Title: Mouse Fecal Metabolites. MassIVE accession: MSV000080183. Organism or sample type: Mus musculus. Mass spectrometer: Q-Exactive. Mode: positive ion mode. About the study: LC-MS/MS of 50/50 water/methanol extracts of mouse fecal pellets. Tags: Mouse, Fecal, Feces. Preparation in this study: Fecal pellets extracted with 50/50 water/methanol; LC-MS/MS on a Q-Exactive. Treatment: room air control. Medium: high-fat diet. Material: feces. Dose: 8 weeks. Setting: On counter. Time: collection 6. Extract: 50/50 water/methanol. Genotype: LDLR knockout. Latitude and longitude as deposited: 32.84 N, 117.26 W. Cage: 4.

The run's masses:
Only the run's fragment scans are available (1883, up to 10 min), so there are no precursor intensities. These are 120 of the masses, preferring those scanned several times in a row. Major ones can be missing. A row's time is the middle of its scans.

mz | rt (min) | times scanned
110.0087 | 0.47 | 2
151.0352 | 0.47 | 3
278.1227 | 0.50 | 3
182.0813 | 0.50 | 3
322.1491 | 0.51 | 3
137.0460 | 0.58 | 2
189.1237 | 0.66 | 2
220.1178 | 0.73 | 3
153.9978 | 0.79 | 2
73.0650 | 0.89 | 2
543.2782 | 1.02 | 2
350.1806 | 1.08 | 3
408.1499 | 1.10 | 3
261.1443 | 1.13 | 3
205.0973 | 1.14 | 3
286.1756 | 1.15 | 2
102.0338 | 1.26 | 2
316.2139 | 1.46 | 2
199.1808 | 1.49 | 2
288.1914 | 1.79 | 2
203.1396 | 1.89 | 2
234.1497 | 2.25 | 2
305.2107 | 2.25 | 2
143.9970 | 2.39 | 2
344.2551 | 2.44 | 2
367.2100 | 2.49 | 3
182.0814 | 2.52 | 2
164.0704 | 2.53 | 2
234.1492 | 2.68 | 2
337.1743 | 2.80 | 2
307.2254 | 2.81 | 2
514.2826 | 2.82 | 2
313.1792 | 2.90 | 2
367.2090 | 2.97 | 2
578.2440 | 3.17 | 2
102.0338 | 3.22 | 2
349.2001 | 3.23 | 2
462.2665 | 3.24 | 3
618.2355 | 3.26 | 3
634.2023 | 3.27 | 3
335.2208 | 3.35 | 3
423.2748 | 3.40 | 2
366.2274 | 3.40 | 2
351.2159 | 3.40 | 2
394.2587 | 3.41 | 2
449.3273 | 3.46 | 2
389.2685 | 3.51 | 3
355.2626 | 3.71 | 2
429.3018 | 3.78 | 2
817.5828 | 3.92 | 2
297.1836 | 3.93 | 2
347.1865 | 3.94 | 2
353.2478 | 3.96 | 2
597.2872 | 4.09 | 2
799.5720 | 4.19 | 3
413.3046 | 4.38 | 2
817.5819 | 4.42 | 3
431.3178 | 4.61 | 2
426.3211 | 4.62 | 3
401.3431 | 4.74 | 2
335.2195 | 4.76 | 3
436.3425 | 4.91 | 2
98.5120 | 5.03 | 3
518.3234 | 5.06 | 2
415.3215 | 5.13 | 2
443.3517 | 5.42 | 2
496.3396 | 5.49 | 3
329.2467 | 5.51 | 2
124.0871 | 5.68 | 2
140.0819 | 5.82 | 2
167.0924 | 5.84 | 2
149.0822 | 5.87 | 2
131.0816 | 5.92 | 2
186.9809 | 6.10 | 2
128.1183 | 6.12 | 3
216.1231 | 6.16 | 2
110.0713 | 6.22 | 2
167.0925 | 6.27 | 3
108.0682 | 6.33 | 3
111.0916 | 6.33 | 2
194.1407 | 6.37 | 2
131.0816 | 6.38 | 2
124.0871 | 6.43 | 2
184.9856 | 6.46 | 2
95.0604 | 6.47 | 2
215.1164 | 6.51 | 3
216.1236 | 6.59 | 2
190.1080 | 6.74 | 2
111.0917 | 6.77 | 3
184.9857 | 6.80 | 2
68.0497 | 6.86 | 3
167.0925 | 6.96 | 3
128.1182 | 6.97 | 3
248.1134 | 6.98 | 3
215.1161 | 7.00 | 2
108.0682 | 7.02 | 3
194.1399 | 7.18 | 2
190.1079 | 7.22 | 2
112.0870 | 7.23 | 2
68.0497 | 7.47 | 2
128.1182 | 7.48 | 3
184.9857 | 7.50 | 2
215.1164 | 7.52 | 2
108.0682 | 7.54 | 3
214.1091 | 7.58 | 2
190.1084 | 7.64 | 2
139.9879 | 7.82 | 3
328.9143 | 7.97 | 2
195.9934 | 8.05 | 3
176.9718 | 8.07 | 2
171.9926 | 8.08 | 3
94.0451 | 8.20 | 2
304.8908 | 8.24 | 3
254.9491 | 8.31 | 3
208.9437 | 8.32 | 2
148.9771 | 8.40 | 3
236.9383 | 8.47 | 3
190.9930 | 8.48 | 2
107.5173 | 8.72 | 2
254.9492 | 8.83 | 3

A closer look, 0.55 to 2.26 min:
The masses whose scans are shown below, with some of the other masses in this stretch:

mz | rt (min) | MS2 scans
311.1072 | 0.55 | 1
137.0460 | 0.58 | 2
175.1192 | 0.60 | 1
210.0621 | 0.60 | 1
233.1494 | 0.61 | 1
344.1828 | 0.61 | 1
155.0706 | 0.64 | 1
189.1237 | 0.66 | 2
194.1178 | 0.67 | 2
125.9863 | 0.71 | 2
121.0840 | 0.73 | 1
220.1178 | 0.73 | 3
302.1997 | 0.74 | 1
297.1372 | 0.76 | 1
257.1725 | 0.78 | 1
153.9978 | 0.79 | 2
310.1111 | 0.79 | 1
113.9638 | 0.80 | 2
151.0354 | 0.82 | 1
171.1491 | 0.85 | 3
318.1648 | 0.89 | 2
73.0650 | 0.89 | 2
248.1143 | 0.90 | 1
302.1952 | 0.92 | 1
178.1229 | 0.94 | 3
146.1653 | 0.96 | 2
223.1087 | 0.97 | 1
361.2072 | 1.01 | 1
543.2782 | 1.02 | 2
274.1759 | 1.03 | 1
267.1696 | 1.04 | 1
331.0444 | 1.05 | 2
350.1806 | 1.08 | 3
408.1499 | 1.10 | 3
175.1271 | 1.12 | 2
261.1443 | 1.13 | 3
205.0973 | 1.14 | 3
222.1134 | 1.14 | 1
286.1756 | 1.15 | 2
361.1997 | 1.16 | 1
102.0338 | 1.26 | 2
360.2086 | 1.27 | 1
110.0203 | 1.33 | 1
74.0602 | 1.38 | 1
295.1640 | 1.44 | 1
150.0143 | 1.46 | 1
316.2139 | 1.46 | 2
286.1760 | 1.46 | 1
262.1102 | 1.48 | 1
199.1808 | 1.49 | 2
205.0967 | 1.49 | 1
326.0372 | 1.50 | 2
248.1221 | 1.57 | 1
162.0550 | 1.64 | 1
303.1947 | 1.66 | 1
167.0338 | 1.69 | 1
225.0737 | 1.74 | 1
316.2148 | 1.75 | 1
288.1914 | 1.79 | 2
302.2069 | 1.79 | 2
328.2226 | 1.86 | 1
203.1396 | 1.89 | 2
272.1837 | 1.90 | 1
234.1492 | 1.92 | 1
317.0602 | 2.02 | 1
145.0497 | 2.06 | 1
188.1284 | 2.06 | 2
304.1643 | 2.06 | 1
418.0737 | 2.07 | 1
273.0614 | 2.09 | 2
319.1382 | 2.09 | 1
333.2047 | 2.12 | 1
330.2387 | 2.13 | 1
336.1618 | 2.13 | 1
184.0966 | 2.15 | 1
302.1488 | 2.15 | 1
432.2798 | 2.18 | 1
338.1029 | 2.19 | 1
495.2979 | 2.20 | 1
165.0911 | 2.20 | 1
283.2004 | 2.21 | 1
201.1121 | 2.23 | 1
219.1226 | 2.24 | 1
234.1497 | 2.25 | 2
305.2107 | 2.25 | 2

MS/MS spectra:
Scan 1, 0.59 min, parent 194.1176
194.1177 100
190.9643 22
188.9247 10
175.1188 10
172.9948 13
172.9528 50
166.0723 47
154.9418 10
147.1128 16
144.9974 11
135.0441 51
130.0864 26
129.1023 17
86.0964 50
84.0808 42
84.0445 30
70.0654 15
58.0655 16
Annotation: C11H16NO2+; most likely C11H15NO2 as [M+H]+. No structure assigned. Confidence 0.81.
Peak formulas, by exact mass:
- 58.0655: C3H8N+
- 70.0654: C4H8N+
- 84.0445: C4H6NO+
- 84.0808: C5H10N+
- 86.0964: C5H12N+
- 130.0864: C6H12NO2+
- 135.0441: C8H7O2+
- 194.1177: C11H16NO2+ (precursor)

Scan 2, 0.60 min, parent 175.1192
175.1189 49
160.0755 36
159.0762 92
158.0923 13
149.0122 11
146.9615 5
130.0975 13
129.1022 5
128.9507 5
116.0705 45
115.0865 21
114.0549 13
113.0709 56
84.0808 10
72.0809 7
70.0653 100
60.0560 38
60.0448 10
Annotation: [M+H]+ of C6H14N4O2, probably Arginine, NC(N)=NCCCC(N)C(=O)O. Confidence 0.90.
Peak formulas, by exact mass:
- 60.0448: C2H6NO+
- 70.0653: C4H8N+
- 72.0809: C4H10N+
- 84.0808: C5H10N+
- 113.0709: C5H9N2O+
- 114.0549: C5H8NO2+
- 115.0865: C5H11N2O+
- 116.0705: C5H10NO2+ from *CCCC(N)C(=O)O
- 130.0975: C5H12N3O+
- 158.0923: C6H12N3O2+
- 175.1189: C6H15N4O2+ (precursor)
Possible structures for C6H14N4O2 [M+H]+ (probability):
- Arginine, NC(N)=NCCCC(N)C(=O)O (0.90)
- other (0.10)

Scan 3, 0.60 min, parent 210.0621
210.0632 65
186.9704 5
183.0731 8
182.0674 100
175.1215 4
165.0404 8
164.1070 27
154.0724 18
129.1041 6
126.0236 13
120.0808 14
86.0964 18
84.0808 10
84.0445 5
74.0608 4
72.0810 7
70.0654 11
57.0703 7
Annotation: Ion formula probably C7H8N5O3+. The call may need more than this one scan. Confidence 0.70.
Peak formulas, by exact mass:
- 70.0654: C4H8N+
- 84.0445: C4H6NO+
- 154.0724: C5H8N5O+
- 165.0404: C6H5N4O2+
- 182.0674: C6H8N5O2+
- 210.0632: C7H8N5O3+ (precursor)
Possible structures for C7H7N5O3 [M+H]+ (probability):
- 2-amino-8-methyl-3,5-dihydropteridine-4,6,7-trione, Cn1c(=O)c(=O)[nH]c2c(=O)[nH]c(N)nc21 (0.12)
- 2-amino-3-methyl-5,8-dihydropteridine-4,6,7-trione, Cn1c(N)nc2[nH]c(=O)c(=O)[nH]c2c1=O (0.05)
- other (0.83)

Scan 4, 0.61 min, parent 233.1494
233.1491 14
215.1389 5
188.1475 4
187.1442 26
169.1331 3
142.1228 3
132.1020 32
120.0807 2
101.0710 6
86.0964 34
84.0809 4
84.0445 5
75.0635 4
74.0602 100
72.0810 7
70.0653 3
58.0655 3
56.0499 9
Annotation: C10H21N2O4+; most likely C10H20N2O4 as [M+H]+. No structure assigned. Confidence 0.97. Class: Carboxylic acids and derivatives.
Peak formulas, by exact mass:
- 56.0499: C3H6N+
- 72.0810: C4H10N+
- 74.0602: C3H8NO+
- 84.0445: C4H6NO+
- 86.0964: C5H12N+
- 101.0710: C4H9N2O+
- 132.1020: C6H14NO2+
- 187.1442: C9H19N2O2+
- 215.1389: C10H19N2O3+
- 233.1491: C10H21N2O4+ (precursor)

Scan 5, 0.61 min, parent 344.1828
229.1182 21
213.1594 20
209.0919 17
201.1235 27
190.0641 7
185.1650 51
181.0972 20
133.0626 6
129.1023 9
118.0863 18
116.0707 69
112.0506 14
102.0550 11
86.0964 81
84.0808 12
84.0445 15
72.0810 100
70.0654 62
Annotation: Tentatively Leu-Asp-Pro, CC(C)CC(N)C(=O)NC(CC(=O)O)C(=O)N1CCCC1C(=O)O or a related isomer (C15H25N3O6, [M+H]+). Confidence 0.51.
Peak formulas, by exact mass:
- 70.0654: C4H8N+
- 72.0810: C4H10N+
- 84.0445: C4H6NO+
- 84.0808: C5H10N+
- 86.0964: C5H12N+
- 102.0550: C4H8NO2+
- 112.0506: C4H6N3O+
- 116.0707: C5H10NO2+
- 118.0863: C5H12NO2+
- 129.1023: C6H13N2O+
- 181.0972: C9H13N2O2+
- 185.1650: C10H21N2O+
- 201.1235: C9H17N2O3+
- 209.0919: C10H13N2O3+
- 213.1594: C11H21N2O2+
- 229.1182: C10H17N2O4+
Possible structures for C15H25N3O6 [M+H]+ (probability):
- Leu-Asp-Pro, CC(C)CC(N)C(=O)NC(CC(=O)O)C(=O)N1CCCC1C(=O)O (0.17)
- Ile-Asp-Pro, CCC(C)C(N)C(=O)NC(CC(=O)O)C(=O)N1CCCC1C(=O)O (0.08)
- other (0.75)

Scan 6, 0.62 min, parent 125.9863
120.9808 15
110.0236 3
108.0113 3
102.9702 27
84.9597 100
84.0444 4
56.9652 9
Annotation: Probably not a sample metabolite as such: calcium adduct ion, CaC3H4NO2+. Confidence 0.65.

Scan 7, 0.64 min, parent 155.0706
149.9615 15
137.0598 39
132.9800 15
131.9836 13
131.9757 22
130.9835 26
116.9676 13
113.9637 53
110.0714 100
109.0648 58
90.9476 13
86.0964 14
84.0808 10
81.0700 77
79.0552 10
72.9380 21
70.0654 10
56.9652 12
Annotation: Losses from the precursor: H2O to 137.0598, CH2O2 to 109.0648, C2H2O3 to 81.0700. Low-mass fragments fit 81.0700 C6H9+, 79.0552 C6H7+.

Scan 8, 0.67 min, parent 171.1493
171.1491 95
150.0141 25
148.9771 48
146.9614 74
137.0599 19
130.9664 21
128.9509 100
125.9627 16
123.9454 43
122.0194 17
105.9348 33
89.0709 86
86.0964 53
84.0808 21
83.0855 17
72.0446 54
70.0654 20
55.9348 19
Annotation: C9H19N2O+; most likely C9H18N2O as [M+H]+. No structure assigned. Much of the strong signal is not assigned to this ion.

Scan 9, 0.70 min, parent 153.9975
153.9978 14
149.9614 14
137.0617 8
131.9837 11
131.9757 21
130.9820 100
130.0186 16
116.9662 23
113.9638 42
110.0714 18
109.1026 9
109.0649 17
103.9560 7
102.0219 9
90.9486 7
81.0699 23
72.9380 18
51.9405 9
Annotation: Likely inorganic or metal-containing ion. Confidence 0.80.

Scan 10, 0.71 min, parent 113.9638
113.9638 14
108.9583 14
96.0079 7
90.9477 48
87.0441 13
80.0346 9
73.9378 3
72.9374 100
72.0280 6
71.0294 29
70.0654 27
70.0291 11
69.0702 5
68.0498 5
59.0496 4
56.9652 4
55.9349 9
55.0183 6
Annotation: Probably not a sample metabolite as such: iron adduct ion, FeC2H4NO+. Confidence 0.97.

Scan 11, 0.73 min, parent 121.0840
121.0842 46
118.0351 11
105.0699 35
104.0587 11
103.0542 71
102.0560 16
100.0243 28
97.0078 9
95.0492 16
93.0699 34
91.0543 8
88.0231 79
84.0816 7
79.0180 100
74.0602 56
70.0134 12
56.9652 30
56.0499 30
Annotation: Ion formula probably C8H10N+. What was isolated is the M+1 isotope of that ion.

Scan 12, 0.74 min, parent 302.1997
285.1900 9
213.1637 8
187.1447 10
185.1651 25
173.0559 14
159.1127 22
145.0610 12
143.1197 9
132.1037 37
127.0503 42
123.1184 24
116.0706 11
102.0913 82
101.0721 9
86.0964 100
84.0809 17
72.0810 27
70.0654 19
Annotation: Low-mass fragments fit 101.0721 C4H9N2O+, 86.0964 C5H12N+, 84.0809 C5H10N+, 72.0810 C4H10N+, 70.0654 C4H8N+.

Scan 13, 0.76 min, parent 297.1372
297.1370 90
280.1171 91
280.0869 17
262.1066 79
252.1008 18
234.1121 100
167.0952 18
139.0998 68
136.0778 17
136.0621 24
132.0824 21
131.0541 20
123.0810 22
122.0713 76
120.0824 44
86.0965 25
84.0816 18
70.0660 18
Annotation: Low-mass fragments fit 86.0965 C5H12N+, 84.0816 C5H10N+, 70.0660 C4H8N+.

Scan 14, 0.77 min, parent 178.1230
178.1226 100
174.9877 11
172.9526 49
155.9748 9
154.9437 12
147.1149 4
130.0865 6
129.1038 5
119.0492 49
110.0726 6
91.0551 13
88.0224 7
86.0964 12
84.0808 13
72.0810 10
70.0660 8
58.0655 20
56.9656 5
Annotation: The ion is C11H16NO+. Confidence 0.99. Class: Benzene and substituted derivatives.
Peak formulas, by exact mass:
- 58.0655: C3H8N+
- 70.0660: C4H8N+
- 72.0810: C4H10N+
- 84.0808: C5H10N+
- 86.0964: C5H12N+
- 91.0551: C7H7+
- 119.0492: C8H7O+
- 178.1226: C11H16NO+ (precursor)
Possible structures for C11H16NO [M]+ (probability):
- (2-formylphenyl)methyl-trimethylazanium, C[N+](C)(C)Cc1ccccc1C=O (0.28)
- (3-formylphenyl)methyl-trimethylazanium, C[N+](C)(C)Cc1cccc(C=O)c1 (0.22)
- trimethyl(phenacyl)azanium, C[N+](C)(C)CC(=O)c1ccccc1 (0.10)
- other (0.40)

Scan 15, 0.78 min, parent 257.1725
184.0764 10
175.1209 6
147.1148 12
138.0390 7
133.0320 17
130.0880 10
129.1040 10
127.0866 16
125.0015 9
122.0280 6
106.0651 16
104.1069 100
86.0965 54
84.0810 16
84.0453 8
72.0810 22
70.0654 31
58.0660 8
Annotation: Low-mass fragments fit 106.0651 C7H8N+, 104.1069 C5H14NO+, 86.0965 C5H12N+, 84.0810 C5H10N+, 72.0810 C4H10N+, 70.0654 C4H8N+, 58.0660 C3H8N+.

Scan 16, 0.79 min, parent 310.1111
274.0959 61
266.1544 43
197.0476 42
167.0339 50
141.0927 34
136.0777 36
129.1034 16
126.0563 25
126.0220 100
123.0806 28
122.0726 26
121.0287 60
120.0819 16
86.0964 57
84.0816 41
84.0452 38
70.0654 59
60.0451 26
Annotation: C11H20NO9+; most likely C11H19NO9 as [M+H]+. No structure assigned. Confidence 0.84. Class: Organooxygen compounds.
Peak formulas, by exact mass:
- 60.0451: C2H6NO+
- 70.0654: C4H8N+
- 84.0452: C4H6NO+
- 84.0816: C5H10N+
- 86.0964: C5H12N+
- 120.0819: C8H10N+
- 121.0287: C7H5O2+
- 123.0806: C8H11O+
- 126.0563: C6H8NO2+
- 167.0339: C8H7O4+

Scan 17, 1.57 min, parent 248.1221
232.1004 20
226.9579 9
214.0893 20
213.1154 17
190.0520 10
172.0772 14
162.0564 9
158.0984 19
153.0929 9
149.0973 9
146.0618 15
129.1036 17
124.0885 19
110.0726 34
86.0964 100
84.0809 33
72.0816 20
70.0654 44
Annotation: Low-mass fragments fit 86.0964 C5H12N+, 84.0809 C5H10N+, 70.0654 C4H8N+.

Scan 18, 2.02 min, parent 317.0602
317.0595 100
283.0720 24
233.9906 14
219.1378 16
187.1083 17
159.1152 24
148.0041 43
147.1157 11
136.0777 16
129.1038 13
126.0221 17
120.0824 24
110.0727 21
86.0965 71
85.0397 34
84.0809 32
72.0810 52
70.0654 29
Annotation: C10H18N2NaO4S2+; most likely C10H18N2O4S2 as [M+Na]+. No structure assigned. This ion alone may not settle the call. Confidence 0.74.
Peak formulas, by exact mass:
- 70.0654: C4H8N+
- 72.0810: C4H10N+
- 84.0809: C5H10N+
- 85.0397: C3H5N2O+
- 86.0965: C5H12N+
- 126.0221: C2H8NO3S+
- 187.1083: C8H15N2O3+
- 233.9906: C7H8NO4S2+
- 283.0720: C10H16N2NaO4S+
- 317.0595: C10H18N2NaO4S2+ (precursor)

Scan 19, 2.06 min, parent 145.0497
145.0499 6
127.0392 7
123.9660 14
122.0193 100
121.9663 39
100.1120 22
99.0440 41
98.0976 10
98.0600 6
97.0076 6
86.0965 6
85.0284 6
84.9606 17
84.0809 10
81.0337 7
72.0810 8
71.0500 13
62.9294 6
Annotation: Losses from the precursor: CH2O2 to 99.0440, C2H2O3 to 71.0500. Low-mass fragments fit 85.0284 C4H5O2+, 71.0500 C4H7O+.

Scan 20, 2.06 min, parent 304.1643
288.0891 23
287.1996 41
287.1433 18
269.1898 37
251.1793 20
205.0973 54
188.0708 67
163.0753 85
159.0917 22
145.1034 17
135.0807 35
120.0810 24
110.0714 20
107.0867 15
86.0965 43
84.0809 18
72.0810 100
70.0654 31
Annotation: [M+H]+ of C16H21N3O3; probably Val-trp, CC(C)C(N)C(=O)NC(Cc1c[nH]c2ccccc12)C(=O)O or a near isomer. Confidence 0.84. Class: Carboxylic acids and derivatives.
Peak formulas, by exact mass:
- 70.0654: C4H8N+
- 72.0810: C4H10N+
- 84.0809: C5H10N+
- 86.0965: C5H12N+
- 107.0867: C8H11+
- 110.0714: C5H8N3+
- 120.0810: C8H10N+
- 135.0807: C9H11O+
- 159.0917: C10H11N2+
- 163.0753: C10H11O2+
- 188.0708: C11H10NO2+
- 205.0973: C11H13N2O2+

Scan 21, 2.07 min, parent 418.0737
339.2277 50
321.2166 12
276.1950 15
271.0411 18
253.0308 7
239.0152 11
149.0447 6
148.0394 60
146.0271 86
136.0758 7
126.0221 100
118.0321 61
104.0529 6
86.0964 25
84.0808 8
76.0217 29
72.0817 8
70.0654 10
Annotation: Ion formula probably C15H20N3O7S2+. Confidence 0.52.
Peak formulas, by exact mass:
- 70.0654: C4H8N+
- 72.0817: C4H10N+
- 76.0217: C2H6NS+
- 84.0808: C5H10N+
- 86.0964: C5H12N+
- 104.0529: C4H10NS+
- 118.0321: C4H8NOS+
- 126.0221: C2H8NO3S+
- 136.0758: C8H10NO+
- 146.0271: C5H8NO2S+
- 148.0394: C8H6NO2+
- 253.0308: C7H13N2O4S2+
- 271.0411: C7H15N2O5S2+

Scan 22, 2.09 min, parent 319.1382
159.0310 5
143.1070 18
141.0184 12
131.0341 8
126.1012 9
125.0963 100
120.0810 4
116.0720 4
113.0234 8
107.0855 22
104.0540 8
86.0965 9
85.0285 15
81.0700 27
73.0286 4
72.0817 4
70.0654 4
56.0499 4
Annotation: Ion formula probably C14H23O8+. Confidence 0.75.
Peak formulas, by exact mass:
- 81.0700: C6H9+
- 85.0285: C4H5O2+
- 107.0855: C8H11+
- 113.0234: C5H5O3+
- 125.0963: C8H13O+
- 131.0341: C5H7O4+
- 141.0184: C6H5O4+
- 143.1070: C8H15O2+

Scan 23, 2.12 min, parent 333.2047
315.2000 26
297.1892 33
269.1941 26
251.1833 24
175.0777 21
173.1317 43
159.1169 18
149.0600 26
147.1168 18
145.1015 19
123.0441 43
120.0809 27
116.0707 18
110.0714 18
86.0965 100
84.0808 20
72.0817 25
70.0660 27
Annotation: Low-mass fragments fit 159.1169 C12H15+, 147.1168 C11H15+, 145.1015 C11H13+, 120.0809 C8H10N+, 116.0707 C5H10NO2+, 86.0965 C5H12N+, 84.0808 C5H10N+, 72.0817 C4H10N+, 70.0660 C4H8N+.

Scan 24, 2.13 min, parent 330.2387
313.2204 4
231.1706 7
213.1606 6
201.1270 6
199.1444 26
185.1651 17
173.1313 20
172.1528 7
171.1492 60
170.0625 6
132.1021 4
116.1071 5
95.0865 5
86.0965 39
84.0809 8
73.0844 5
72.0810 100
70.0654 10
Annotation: C16H32N3O4+; most likely C16H31N3O4 as [M+H]+. No structure assigned. Confidence 0.94.
Peak formulas, by exact mass:
- 70.0654: C4H8N+
- 72.0810: C4H10N+
- 84.0809: C5H10N+
- 86.0965: C5H12N+
- 95.0865: C7H11+
- 116.1071: C6H14NO+
- 132.1021: C6H14NO2+
- 171.1492: C9H19N2O+
- 173.1313: C13H17+
- 185.1651: C10H21N2O+
- 199.1444: C10H19N2O2+
- 201.1270: C14H17O+
- 213.1606: C11H21N2O2+
- 231.1706: C11H23N2O3+
Possible structures for C16H31N3O4 [M+H]+ (probability):
- Val-Val-Leu, CC(C)CC(NC(=O)C(NC(=O)C(N)C(C)C)C(C)C)C(=O)O (0.29)
- Val-Val-Ile, CCC(C)C(NC(=O)C(NC(=O)C(N)C(C)C)C(C)C)C(=O)O (0.18)
- other (0.53)

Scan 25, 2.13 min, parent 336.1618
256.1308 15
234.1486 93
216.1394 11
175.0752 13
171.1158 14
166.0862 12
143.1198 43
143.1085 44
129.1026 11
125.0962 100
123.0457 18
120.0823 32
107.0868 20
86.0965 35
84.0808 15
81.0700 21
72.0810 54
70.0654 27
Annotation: Low-mass fragments fit 107.0868 C8H11+, 86.0965 C5H12N+, 84.0808 C5H10N+, 81.0700 C6H9+, 72.0810 C4H10N+, 70.0654 C4H8N+.

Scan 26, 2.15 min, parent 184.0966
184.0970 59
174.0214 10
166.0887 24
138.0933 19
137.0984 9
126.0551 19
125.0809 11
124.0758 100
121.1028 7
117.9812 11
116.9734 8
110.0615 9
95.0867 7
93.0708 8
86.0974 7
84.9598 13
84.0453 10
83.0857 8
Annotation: The ion is C9H14NO3+. A better scan would help confirm this. Confidence 0.96.
Peak formulas, by exact mass:
- 83.0857: C6H11+
- 84.0453: C4H6NO+
- 86.0974: C5H12N+
- 93.0708: C7H9+
- 95.0867: C7H11+
- 124.0758: C7H10NO+
- 126.0551: C6H8NO2+
- 184.0970: C9H14NO3+ (precursor)
Possible structures for C9H13NO3 [M+H]+ (probability):
- chaetoglocin C, CCC1CNC(=O)C(C(C)=O)=C1O (0.16)
- 3-[[(Z)-4-oxopent-2-en-2-yl]amino]oxolan-2-one, CC(=O)C=C(C)NC1CCOC1=O (0.03)
- other (0.81)

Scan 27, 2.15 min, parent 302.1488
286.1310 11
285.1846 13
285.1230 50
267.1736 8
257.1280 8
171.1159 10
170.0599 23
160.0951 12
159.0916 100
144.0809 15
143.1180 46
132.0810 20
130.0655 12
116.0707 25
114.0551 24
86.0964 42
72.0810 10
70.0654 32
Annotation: [M+H]+ of C16H19N3O3; probably trp-pro, NC(Cc1c[nH]c2ccccc12)C(=O)N1CCCC1C(=O)O or a near isomer. Confidence 0.78.
Peak formulas, by exact mass:
- 70.0654: C4H8N+
- 72.0810: C4H10N+
- 86.0964: C5H12N+
- 114.0551: C5H8NO2+
- 116.0707: C5H10NO2+
- 130.0655: C9H8N+
- 132.0810: C9H10N+
- 143.1180: C7H15N2O+
- 144.0809: C10H10N+
- 159.0916: C10H11N2+
- 170.0599: C11H8NO+
- 171.1159: C13H15+
- 257.1280: C15H17N2O2+
- 285.1230: C16H17N2O3+

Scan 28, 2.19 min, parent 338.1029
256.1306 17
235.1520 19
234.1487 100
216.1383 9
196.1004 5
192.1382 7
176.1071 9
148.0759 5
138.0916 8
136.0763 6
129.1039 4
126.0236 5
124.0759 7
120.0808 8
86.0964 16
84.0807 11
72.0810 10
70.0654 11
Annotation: Low-mass fragments fit 120.0808 C8H10N+, 86.0964 C5H12N+, 84.0807 C5H10N+, 72.0810 C4H10N+, 70.0654 C4H8N+.

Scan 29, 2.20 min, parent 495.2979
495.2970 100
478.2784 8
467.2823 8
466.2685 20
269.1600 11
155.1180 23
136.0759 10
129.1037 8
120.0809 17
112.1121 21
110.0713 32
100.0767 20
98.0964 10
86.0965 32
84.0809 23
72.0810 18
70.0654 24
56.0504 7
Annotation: C28H39N4O4+; most likely C28H38N4O4 as [M+H]+. No structure assigned. Confidence 0.78.
Peak formulas, by exact mass:
- 56.0504: C3H6N+
- 70.0654: C4H8N+
- 72.0810: C4H10N+
- 84.0809: C5H10N+
- 86.0965: C5H12N+
- 98.0964: C6H12N+
- 100.0767: C5H10NO+
- 110.0713: C5H8N3+
- 112.1121: C7H14N+
- 120.0809: C8H10N+
- 136.0759: C8H10NO+
- 155.1180: C8H15N2O+
- 269.1600: C12H21N4O3+
- 466.2685: C27H36N3O4+
- 495.2970: C28H39N4O4+ (precursor)
Possible structures for C28H38N4O4 [M+H]+ (probability):
- O=C1CC2NCCCNCCCCN(CCCN1)C(=O)CCc1ccc(O)c(c1)Oc1ccc2cc1 (in silico) (0.17)
- other (0.83)

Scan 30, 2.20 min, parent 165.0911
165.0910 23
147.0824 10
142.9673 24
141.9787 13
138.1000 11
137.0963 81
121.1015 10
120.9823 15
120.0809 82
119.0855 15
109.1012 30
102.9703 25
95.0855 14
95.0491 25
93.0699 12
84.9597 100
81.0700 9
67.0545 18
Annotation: Losses from the precursor: CO to 137.0963, CO2 to 121.1015, CH2O2 to 119.0855. Low-mass fragments fit 121.1015 C9H13+, 120.0809 C8H10N+, 119.0855 C9H11+, 109.1012 C8H13+, 95.0855 C7H11+, 93.0699 C7H9+, 81.0700 C6H9+, 67.0545 C5H7+.

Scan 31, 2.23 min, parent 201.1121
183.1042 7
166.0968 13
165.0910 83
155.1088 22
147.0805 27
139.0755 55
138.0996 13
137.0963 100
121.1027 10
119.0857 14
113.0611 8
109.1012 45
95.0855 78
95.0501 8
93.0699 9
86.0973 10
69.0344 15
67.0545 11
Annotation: Losses from the precursor: 2 H2O to 165.0910, 3 H2O to 147.0805, CH2O2 + H2O to 137.0963. Low-mass fragments fit 109.1012 C8H13+, 95.0855 C7H11+, 95.0501 C6H7O+, 93.0699 C7H9+, 69.0344 C4H5O+, 67.0545 C5H7+.

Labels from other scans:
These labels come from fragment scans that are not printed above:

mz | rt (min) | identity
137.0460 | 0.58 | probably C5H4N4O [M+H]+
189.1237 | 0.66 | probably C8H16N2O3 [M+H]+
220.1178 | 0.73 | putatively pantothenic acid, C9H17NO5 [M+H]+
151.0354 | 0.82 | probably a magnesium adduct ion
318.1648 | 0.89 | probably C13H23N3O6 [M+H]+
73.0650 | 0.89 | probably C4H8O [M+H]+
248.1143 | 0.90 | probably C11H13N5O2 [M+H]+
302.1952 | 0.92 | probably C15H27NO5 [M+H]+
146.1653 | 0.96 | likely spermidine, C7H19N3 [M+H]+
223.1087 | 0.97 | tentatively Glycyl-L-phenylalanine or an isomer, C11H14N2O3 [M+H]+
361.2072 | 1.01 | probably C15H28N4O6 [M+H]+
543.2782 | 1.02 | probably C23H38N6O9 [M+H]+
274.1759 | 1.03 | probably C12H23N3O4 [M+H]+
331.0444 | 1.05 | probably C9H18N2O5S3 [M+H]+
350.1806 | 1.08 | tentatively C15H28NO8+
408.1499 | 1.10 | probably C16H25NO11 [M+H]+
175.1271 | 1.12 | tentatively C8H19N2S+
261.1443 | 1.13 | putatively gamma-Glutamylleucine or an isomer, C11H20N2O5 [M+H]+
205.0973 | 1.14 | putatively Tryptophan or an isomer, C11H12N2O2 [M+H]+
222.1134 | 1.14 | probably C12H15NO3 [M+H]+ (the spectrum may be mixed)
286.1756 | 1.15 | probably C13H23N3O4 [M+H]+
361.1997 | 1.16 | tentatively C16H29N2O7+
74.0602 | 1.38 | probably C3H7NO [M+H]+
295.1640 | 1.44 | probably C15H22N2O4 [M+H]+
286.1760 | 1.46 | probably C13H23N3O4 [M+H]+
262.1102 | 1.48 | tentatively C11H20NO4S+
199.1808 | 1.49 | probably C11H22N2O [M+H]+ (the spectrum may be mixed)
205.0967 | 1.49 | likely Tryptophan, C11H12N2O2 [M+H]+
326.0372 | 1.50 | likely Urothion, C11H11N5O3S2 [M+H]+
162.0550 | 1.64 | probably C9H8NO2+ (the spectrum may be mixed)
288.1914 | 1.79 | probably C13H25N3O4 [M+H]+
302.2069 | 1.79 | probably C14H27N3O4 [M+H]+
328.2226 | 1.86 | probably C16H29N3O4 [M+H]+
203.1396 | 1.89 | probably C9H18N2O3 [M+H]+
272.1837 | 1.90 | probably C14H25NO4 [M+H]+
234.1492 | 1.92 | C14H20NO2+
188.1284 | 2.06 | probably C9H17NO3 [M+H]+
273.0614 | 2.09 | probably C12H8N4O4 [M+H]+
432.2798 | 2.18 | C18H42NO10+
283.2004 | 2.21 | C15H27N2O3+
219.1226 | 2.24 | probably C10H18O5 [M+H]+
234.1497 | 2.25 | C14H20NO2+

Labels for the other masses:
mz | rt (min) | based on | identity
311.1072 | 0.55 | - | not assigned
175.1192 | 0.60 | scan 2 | likely Arginine, C6H14N4O2 [M+H]+
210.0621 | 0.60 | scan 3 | tentatively C7H8N5O3+
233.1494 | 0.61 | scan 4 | probably C10H20N2O4 [M+H]+
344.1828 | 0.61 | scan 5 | tentatively Leu-Asp-Pro or an isomer, C15H25N3O6 [M+H]+
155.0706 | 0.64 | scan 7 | not assigned
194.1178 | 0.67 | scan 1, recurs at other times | probably C11H15NO2 [M+H]+ (perhaps background, or a peak's tail)
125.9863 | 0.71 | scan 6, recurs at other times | probably a calcium adduct ion (perhaps background, or a peak's tail)
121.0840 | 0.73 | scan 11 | perhaps an isotope peak of C8H10N+
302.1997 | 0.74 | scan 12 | not assigned
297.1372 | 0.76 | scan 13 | not assigned
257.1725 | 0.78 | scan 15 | not assigned
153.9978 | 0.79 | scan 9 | probably an inorganic or metal-containing ion
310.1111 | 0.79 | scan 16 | probably C11H19NO9 [M+H]+
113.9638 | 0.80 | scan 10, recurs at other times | probably an iron adduct ion (perhaps background, or a peak's tail)
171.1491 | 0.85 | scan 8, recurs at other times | probably C9H18N2O [M+H]+ (the spectrum may be mixed) (perhaps background, or a peak's tail)
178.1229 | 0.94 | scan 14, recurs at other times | C11H16NO+ (perhaps background, or a peak's tail)
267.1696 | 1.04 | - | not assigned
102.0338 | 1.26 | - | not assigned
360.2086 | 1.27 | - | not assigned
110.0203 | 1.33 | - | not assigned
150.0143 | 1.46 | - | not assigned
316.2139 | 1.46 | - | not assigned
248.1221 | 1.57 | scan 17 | not assigned
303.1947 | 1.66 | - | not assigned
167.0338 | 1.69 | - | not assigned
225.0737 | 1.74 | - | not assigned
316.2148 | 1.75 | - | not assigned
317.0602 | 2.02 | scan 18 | probably C10H18N2O4S2 [M+Na]+
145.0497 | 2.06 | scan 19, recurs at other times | not assigned (perhaps background, or a peak's tail)
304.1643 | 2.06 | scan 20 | likely Val-trp or an isomer, C16H21N3O3 [M+H]+
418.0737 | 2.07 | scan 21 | tentatively C15H20N3O7S2+
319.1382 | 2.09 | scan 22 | tentatively C14H23O8+
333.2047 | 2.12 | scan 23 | not assigned
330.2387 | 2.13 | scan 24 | probably C16H31N3O4 [M+H]+
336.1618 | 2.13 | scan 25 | not assigned
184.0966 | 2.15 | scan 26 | probably C9H14NO3+
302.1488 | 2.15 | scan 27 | likely trp-pro or an isomer, C16H19N3O3 [M+H]+
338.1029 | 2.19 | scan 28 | not assigned
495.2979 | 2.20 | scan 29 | probably C28H38N4O4 [M+H]+
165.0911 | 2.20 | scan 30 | not assigned
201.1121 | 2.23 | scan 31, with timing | probably [M+H-H2O]+ of the molecule that gives 219.1226 (C10H18O5)
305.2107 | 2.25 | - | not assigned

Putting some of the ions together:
- At 2.24 min, 2 masses probably come from one molecule, C10H18O5: 219.1226 [M+H]+ and 201.1121 [M+H-H2O]+.